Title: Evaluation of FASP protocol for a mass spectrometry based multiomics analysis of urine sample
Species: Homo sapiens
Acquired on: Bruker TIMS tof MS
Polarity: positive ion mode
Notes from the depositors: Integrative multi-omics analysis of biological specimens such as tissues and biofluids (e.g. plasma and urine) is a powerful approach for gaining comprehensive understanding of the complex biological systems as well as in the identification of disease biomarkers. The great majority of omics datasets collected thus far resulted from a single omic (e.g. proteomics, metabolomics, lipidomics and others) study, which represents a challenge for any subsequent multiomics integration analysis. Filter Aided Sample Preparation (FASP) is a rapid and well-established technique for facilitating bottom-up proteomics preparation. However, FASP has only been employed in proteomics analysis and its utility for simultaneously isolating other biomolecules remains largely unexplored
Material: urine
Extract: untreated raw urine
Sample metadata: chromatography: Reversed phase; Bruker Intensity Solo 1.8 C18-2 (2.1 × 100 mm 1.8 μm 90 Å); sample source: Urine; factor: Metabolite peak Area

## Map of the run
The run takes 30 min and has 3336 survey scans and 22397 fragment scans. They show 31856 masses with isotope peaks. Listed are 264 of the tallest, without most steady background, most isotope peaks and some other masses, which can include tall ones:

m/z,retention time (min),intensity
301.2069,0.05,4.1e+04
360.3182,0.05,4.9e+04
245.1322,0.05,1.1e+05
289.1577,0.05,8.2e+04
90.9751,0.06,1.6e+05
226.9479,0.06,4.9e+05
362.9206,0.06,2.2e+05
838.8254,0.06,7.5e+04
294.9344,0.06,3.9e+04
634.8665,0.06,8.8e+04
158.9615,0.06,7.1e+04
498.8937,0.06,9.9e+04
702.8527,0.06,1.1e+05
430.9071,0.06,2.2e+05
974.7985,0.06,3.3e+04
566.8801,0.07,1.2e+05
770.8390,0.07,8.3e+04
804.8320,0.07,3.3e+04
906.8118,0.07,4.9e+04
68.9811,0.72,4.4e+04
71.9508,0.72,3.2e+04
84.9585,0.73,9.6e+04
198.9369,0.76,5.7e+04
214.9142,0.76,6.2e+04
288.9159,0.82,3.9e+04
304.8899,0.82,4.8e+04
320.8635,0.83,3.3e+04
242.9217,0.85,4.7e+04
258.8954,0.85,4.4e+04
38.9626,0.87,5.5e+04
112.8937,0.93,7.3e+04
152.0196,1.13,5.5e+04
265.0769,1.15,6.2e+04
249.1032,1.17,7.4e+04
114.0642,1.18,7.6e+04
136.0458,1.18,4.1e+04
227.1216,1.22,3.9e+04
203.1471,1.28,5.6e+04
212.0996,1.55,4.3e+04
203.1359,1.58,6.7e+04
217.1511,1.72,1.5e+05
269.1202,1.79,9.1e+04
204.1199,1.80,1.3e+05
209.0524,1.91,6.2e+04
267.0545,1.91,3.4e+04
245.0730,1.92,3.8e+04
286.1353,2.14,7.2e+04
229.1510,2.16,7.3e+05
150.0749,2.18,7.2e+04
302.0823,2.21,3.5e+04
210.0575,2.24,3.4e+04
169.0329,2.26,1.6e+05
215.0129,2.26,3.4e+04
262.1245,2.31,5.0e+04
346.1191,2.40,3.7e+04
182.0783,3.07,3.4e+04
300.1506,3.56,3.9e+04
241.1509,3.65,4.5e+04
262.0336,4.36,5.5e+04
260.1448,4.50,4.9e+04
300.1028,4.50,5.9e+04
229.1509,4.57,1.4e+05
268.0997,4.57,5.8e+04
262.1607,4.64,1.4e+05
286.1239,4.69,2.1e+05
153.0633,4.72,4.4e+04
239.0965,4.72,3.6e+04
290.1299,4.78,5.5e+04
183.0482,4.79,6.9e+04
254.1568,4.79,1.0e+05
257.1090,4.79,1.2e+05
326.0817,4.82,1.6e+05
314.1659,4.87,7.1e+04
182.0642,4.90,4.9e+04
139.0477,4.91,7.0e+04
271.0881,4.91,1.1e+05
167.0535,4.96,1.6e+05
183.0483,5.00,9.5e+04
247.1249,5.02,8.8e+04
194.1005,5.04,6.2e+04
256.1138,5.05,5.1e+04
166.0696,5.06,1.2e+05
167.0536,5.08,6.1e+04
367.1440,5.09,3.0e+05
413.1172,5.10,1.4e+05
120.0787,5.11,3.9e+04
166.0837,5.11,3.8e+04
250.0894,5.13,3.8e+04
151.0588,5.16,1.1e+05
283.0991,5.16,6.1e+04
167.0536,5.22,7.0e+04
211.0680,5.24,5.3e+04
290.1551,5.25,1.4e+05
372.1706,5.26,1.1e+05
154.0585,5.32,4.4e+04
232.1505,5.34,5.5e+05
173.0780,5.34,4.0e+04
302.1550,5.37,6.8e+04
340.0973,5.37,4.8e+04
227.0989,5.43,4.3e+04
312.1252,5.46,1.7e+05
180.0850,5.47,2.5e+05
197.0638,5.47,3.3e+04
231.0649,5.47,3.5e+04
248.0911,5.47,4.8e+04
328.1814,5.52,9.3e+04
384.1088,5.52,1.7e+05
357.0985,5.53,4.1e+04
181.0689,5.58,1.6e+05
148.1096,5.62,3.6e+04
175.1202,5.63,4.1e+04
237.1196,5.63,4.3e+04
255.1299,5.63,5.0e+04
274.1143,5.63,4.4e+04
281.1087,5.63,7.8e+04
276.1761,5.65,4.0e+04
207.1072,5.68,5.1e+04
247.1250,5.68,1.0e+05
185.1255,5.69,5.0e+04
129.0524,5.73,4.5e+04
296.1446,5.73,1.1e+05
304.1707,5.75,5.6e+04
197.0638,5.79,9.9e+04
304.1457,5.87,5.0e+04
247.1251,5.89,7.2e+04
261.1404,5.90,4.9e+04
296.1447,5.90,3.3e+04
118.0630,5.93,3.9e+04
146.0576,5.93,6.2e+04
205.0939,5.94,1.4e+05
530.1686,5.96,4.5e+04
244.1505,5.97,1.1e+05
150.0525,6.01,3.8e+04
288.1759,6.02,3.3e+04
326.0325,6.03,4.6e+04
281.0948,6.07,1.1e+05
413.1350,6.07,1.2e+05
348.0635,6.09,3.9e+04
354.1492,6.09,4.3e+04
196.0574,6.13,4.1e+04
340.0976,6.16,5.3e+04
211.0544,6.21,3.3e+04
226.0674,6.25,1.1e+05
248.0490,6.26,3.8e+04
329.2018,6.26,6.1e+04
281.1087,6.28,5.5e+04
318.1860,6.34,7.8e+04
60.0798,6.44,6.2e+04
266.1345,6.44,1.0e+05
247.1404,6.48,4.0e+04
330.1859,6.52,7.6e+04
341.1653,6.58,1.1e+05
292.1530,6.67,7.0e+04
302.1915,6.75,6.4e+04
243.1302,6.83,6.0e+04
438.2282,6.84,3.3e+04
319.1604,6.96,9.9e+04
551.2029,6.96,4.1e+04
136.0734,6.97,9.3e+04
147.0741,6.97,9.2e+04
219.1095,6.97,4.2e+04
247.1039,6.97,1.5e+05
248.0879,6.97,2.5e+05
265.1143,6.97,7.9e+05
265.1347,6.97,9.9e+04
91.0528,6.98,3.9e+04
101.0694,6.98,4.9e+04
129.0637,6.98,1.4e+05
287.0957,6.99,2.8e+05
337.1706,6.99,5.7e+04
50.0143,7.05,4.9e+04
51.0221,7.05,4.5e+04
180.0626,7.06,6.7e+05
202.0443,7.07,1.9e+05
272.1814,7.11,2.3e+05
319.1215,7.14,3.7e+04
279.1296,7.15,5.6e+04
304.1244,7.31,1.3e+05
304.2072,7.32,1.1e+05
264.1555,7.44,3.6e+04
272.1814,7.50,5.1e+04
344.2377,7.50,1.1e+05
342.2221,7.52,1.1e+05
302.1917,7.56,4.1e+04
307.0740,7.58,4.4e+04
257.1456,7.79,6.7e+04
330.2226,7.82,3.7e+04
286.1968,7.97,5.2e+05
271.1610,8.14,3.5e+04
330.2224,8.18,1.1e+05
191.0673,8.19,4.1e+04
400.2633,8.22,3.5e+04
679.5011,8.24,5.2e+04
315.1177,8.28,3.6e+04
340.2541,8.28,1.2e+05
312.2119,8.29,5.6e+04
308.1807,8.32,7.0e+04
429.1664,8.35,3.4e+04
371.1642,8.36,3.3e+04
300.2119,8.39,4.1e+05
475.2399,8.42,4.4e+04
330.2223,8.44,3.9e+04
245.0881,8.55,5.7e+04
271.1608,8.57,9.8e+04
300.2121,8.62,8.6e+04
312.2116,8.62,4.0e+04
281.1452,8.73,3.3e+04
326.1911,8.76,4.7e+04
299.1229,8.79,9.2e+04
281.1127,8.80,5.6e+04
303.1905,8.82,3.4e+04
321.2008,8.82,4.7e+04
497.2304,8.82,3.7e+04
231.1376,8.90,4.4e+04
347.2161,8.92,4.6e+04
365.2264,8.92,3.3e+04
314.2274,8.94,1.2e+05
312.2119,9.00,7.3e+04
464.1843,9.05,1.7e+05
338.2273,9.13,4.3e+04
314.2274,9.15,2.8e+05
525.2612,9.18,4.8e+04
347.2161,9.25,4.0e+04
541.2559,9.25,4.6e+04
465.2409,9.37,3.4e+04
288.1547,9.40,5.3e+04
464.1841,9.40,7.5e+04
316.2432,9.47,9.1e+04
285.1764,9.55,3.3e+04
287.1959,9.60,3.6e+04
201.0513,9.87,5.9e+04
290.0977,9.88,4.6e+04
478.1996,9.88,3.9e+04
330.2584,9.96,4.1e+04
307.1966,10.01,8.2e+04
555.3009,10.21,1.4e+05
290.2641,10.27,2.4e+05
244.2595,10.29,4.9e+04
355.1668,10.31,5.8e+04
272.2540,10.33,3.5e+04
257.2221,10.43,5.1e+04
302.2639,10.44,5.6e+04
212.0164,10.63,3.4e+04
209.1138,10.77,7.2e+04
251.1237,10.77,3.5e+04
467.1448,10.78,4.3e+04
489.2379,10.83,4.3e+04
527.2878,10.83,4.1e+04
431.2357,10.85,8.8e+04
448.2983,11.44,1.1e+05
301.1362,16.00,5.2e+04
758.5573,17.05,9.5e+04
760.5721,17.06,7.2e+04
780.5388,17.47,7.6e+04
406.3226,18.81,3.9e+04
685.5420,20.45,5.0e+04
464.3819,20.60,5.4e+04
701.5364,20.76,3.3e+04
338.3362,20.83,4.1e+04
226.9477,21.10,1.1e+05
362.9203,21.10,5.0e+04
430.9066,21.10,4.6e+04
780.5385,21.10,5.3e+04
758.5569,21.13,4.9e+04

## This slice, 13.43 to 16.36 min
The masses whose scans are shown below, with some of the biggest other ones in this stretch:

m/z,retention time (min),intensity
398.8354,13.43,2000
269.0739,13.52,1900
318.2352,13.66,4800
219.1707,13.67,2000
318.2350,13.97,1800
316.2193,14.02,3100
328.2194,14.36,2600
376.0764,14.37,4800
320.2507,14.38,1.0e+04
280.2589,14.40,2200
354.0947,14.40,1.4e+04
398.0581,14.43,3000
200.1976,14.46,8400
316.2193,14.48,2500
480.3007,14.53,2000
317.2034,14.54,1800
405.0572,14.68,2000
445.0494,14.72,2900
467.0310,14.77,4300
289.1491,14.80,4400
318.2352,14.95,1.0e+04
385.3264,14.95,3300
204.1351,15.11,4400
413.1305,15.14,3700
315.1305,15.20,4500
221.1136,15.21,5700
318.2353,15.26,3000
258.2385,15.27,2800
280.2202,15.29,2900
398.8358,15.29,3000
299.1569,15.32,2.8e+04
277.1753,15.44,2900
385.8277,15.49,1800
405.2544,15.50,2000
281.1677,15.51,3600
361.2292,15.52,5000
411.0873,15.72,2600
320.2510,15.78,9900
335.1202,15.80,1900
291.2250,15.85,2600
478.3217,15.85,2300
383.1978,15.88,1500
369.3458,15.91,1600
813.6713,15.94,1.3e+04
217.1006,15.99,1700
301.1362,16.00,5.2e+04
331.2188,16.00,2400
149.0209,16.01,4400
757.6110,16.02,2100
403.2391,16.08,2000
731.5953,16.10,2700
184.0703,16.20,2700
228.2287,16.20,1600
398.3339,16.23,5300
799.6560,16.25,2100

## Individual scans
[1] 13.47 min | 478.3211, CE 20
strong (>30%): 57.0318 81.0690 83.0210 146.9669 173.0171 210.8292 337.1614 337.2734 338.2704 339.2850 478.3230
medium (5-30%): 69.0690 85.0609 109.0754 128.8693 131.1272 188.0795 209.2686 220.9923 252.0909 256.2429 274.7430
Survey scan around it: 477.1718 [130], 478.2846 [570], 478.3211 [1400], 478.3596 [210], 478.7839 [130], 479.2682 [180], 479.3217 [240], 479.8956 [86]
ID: Fragments with one fitting formula: 131.1272 C5H15N4+, 69.0690 C5H9+, 57.0318 C3H5O+. Formula: undetermined. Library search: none.

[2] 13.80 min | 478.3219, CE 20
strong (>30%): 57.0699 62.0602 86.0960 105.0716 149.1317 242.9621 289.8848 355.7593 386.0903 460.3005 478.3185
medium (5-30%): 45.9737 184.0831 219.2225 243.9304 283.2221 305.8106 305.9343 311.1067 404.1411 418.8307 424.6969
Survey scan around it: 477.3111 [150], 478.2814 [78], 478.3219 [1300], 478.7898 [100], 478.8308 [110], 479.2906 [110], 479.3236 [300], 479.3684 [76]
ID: Fragments with one fitting formula: 86.0960 C5H12N+, 62.0602 C2H8NO+, 57.0699 C4H9+. Commonly read as 86.0960 (leucine or isoleucine immonium), though other structures fit. Formula: undetermined. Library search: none.

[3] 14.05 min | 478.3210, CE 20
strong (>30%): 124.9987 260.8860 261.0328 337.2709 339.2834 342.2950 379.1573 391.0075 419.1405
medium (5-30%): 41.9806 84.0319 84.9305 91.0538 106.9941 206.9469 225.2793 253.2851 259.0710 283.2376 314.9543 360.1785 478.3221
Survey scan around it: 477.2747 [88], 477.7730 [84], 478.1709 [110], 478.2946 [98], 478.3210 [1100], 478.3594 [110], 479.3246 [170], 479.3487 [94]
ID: Tentative composition C24H49NO6P+. This scan alone may not settle the call.

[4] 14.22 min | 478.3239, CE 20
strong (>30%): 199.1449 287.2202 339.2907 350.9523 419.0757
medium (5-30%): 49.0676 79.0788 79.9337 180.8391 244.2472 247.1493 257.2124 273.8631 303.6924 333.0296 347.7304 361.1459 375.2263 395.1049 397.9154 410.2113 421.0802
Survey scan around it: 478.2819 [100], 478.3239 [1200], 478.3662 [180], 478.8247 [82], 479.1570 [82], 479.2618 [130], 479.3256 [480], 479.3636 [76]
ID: Tentative composition C24H49NO6P+. This scan alone may not settle the call. Much of the strong signal is not assigned to this ion.

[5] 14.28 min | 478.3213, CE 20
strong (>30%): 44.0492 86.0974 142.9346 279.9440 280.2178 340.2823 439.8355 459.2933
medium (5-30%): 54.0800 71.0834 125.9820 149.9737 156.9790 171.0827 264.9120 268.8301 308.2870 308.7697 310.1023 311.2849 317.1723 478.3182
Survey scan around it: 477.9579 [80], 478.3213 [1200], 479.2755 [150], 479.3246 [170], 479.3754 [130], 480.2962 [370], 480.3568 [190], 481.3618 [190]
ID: Tentative composition C24H49NO6P+. This scan alone may not settle the call.

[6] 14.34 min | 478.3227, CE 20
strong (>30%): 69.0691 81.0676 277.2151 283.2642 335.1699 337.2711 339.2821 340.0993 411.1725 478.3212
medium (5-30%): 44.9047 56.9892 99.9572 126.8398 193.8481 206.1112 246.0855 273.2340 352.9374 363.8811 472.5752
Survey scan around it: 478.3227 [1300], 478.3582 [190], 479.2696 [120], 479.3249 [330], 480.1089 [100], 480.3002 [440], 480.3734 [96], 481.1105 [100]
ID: Tentative composition C24H49NO6P+. This scan alone may not settle the call.
Fragment ions: m/z 69.0691 C5H9+; m/z 81.0676 C6H9+; m/z 246.0855 C10H17NO4P+; m/z 283.2642 C18H35O2+; m/z 337.2711 C21H37O3+; m/z 478.3212 C24H49NO6P+ precursor

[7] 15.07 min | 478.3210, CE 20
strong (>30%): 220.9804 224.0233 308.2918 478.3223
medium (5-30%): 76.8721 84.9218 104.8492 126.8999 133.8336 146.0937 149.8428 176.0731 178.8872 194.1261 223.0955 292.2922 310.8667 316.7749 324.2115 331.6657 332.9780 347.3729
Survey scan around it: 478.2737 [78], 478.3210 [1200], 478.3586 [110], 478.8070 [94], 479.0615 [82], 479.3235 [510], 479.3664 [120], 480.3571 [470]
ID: Tentative composition C24H49NO6P+. This scan alone may not settle the call.

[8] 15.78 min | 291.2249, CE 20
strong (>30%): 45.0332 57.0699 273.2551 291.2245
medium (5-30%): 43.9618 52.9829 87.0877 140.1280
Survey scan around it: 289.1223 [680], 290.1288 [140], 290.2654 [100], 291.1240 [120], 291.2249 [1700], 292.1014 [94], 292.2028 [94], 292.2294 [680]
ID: Fragments with one fitting formula: 57.0699 C4H9+, 45.0332 C2H5O+. Formula: undetermined. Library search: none.

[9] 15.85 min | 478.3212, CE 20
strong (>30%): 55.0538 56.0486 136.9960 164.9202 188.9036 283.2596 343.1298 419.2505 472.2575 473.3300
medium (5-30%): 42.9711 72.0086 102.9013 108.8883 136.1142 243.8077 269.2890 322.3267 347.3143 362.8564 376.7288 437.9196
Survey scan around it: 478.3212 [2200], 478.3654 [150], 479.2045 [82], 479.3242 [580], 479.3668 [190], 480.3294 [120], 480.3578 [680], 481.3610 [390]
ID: Mass differences fit C3H9N to 419.2505. Fragments with one fitting formula: 72.0086 C2H2NO2+, 56.0486 C3H6N+, 55.0538 C4H7+. Formula: undetermined. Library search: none.

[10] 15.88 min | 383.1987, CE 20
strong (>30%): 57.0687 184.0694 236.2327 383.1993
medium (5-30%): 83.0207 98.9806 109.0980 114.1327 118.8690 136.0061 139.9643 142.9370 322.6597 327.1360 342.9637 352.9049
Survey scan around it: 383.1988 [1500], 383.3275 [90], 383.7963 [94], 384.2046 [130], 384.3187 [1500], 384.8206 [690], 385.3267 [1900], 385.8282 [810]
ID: Mass differences fit C4H8 to 327.1360. Fragments with one fitting formula: 57.0687 C4H9+. Formula: undetermined. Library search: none.

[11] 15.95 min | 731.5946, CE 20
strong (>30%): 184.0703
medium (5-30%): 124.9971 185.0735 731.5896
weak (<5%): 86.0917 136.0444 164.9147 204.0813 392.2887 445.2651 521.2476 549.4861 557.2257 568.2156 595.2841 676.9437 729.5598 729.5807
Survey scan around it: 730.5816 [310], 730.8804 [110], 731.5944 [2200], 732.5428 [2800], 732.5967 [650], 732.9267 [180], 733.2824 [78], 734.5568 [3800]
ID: Composition C41H84N2O6P+; not identified further. Likely class: Sphingolipids. This scan alone may not settle the call.
Fragment ions: m/z 124.9971 C4HN2O3+; m/z 184.0703 C5H15NO4P+

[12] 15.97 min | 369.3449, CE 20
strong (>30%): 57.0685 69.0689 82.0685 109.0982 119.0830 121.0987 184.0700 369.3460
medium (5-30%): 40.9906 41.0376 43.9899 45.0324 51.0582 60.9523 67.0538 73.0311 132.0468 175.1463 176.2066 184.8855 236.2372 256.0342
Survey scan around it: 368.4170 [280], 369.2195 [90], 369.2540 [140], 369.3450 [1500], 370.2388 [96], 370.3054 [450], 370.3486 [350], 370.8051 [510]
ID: Fragments with one fitting formula: 69.0689 C5H9+, 57.0685 C4H9+, 45.0324 C2H5O+, 41.0376 C3H5+. Formula: undetermined. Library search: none.

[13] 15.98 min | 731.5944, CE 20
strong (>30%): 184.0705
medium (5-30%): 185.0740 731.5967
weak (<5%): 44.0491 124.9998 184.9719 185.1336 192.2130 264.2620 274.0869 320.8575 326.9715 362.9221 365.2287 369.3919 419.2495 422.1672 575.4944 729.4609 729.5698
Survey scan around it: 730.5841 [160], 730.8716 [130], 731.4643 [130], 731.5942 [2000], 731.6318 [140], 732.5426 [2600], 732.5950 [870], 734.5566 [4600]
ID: Composition C41H84N2O6P+; not identified further. Likely class: Sphingolipids. This scan alone may not settle the call.
Fragment ions: m/z 184.0705 C5H15NO4P+; m/z 731.5967 C41H84N2O6P+ precursor

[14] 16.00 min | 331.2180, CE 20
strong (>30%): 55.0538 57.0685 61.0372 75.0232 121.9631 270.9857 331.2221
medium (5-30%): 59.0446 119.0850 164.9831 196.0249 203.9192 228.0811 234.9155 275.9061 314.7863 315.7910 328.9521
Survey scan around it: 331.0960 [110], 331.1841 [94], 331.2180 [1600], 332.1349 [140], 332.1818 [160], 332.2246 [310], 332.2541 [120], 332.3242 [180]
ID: Fragments with one fitting formula: 57.0685 C4H9+, 55.0538 C4H7+. Formula: undetermined. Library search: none.

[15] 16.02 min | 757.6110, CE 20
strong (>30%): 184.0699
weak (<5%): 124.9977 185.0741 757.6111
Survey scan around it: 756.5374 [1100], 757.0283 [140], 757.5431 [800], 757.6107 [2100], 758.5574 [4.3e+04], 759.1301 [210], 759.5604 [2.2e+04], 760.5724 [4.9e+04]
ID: Composition C43H86N2O6P+; not identified further.

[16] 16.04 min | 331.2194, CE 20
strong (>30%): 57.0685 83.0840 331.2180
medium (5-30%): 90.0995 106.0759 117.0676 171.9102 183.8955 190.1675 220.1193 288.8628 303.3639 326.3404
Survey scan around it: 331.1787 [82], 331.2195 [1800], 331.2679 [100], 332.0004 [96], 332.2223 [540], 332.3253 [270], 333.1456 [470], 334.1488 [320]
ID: Fragments with one fitting formula: 83.0840 C6H11+, 57.0685 C4H9+. Tentative formulas, best first: C16H31N2O5+ 0.35; C19H32NaO3+ 0.09. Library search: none.

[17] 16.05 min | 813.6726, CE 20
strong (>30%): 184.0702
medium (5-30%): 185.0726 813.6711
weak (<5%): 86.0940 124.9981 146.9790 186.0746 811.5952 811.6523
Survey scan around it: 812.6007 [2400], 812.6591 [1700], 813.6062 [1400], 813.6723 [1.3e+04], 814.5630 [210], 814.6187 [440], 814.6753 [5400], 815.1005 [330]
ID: Composition C47H94N2O6P+; not identified further. This scan alone may not settle the call.

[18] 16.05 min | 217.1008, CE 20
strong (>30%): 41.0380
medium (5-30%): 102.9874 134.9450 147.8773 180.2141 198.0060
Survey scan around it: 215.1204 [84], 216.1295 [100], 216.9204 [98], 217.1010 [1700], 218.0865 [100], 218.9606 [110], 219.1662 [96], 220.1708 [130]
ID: Fragments with one fitting formula: 41.0380 C3H5+. Tentative formulas, best first: C17H13+ 0.13. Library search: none.

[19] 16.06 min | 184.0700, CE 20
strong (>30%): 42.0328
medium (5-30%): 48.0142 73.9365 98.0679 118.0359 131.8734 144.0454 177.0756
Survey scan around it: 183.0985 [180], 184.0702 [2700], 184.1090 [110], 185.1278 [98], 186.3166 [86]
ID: Tentative composition C5H15NO4P+. May be an in-source fragment. Much of the strong signal is not assigned to this ion.

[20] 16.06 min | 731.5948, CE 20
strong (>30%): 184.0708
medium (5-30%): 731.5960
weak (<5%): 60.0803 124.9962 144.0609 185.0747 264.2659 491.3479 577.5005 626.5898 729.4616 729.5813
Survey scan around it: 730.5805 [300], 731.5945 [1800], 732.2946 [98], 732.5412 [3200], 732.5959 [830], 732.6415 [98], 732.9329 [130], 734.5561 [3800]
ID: Composition C41H84N2O6P+; not identified further. This scan alone may not settle the call.
Fragment ions: m/z 60.0803 C3H10N+; m/z 184.0708 C5H15NO4P+; m/z 731.5960 C41H84N2O6P+ precursor

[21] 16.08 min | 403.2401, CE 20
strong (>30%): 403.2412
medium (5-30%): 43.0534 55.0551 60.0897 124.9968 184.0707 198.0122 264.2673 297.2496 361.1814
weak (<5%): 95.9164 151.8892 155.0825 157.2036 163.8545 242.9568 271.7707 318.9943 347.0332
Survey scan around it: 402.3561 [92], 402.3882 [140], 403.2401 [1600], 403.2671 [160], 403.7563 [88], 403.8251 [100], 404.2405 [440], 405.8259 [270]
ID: Fragments with one fitting formula: 55.0551 C4H7+, 43.0534 C3H7+. Formula: undetermined. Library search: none.

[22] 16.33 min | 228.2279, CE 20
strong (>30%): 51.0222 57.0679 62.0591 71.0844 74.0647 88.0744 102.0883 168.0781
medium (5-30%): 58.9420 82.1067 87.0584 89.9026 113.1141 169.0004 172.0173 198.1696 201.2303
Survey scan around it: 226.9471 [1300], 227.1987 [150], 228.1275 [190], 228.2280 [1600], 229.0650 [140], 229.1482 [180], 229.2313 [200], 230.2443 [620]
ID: Composition C14H30NO+; not identified further. This scan alone may not settle the call. Much of the strong signal is not assigned to this ion.

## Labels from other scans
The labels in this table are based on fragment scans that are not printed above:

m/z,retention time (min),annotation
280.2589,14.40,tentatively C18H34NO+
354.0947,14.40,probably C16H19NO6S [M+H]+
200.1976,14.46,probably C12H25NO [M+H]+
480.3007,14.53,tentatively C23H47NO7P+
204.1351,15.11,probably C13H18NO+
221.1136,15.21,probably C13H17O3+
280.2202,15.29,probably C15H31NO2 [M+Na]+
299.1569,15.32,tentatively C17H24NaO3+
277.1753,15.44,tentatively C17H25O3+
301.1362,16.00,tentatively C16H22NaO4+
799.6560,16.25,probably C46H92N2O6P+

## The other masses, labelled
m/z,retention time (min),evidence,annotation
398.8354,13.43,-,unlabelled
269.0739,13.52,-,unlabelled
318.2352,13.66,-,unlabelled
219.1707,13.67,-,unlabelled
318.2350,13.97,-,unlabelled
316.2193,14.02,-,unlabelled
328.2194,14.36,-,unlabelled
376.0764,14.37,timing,probably [M+Na]+ of the molecule that gives 354.0947 (C16H19NO6S)
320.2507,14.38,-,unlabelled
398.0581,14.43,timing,probably [M+2Na-H]+ of the molecule that gives 354.0947 (C16H19NO6S)
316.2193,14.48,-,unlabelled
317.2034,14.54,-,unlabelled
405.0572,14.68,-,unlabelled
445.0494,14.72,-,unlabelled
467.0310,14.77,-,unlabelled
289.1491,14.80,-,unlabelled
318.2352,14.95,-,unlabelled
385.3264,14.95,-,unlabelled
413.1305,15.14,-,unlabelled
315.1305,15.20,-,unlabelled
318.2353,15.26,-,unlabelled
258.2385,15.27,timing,probably [M+H]+ of the molecule that gives 280.2202 (C15H31NO2)
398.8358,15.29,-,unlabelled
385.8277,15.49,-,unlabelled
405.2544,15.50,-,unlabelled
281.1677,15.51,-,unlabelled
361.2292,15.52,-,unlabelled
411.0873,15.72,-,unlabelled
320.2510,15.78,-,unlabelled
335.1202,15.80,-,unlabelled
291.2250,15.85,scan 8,unlabelled
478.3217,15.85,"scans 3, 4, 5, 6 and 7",tentatively C24H49NO6P+
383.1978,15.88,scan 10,unlabelled
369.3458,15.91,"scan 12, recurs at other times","unlabelled (perhaps background, or a peak's tail)"
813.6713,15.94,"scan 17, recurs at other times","probably C47H94N2O6P+ (perhaps background, or a peak's tail)"
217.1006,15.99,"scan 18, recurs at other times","unlabelled (perhaps background, or a peak's tail)"
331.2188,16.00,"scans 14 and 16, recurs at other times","unlabelled (perhaps background, or a peak's tail)"
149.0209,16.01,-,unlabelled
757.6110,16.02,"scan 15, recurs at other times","probably C43H86N2O6P+ (perhaps background, or a peak's tail)"
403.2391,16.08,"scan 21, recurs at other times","unlabelled (perhaps background, or a peak's tail)"
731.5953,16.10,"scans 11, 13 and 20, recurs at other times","probably C41H84N2O6P+ (perhaps background, or a peak's tail)"
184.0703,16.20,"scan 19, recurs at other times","tentatively C5H15NO4P+ (the spectrum may be mixed) (perhaps background, or a peak's tail)"
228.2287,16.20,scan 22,probably C14H30NO+ (the spectrum may be mixed)
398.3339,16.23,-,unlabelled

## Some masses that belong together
- At 14.40 min, 3 masses probably come from one molecule, C16H19NO6S: 354.0947 [M+H]+, 376.0764 [M+Na]+ and 398.0581 [M+2Na-H]+.
- At 15.29 min, 2 masses probably come from one molecule, C15H31NO2: 280.2202 [M+Na]+ and 258.2385 [M+H]+.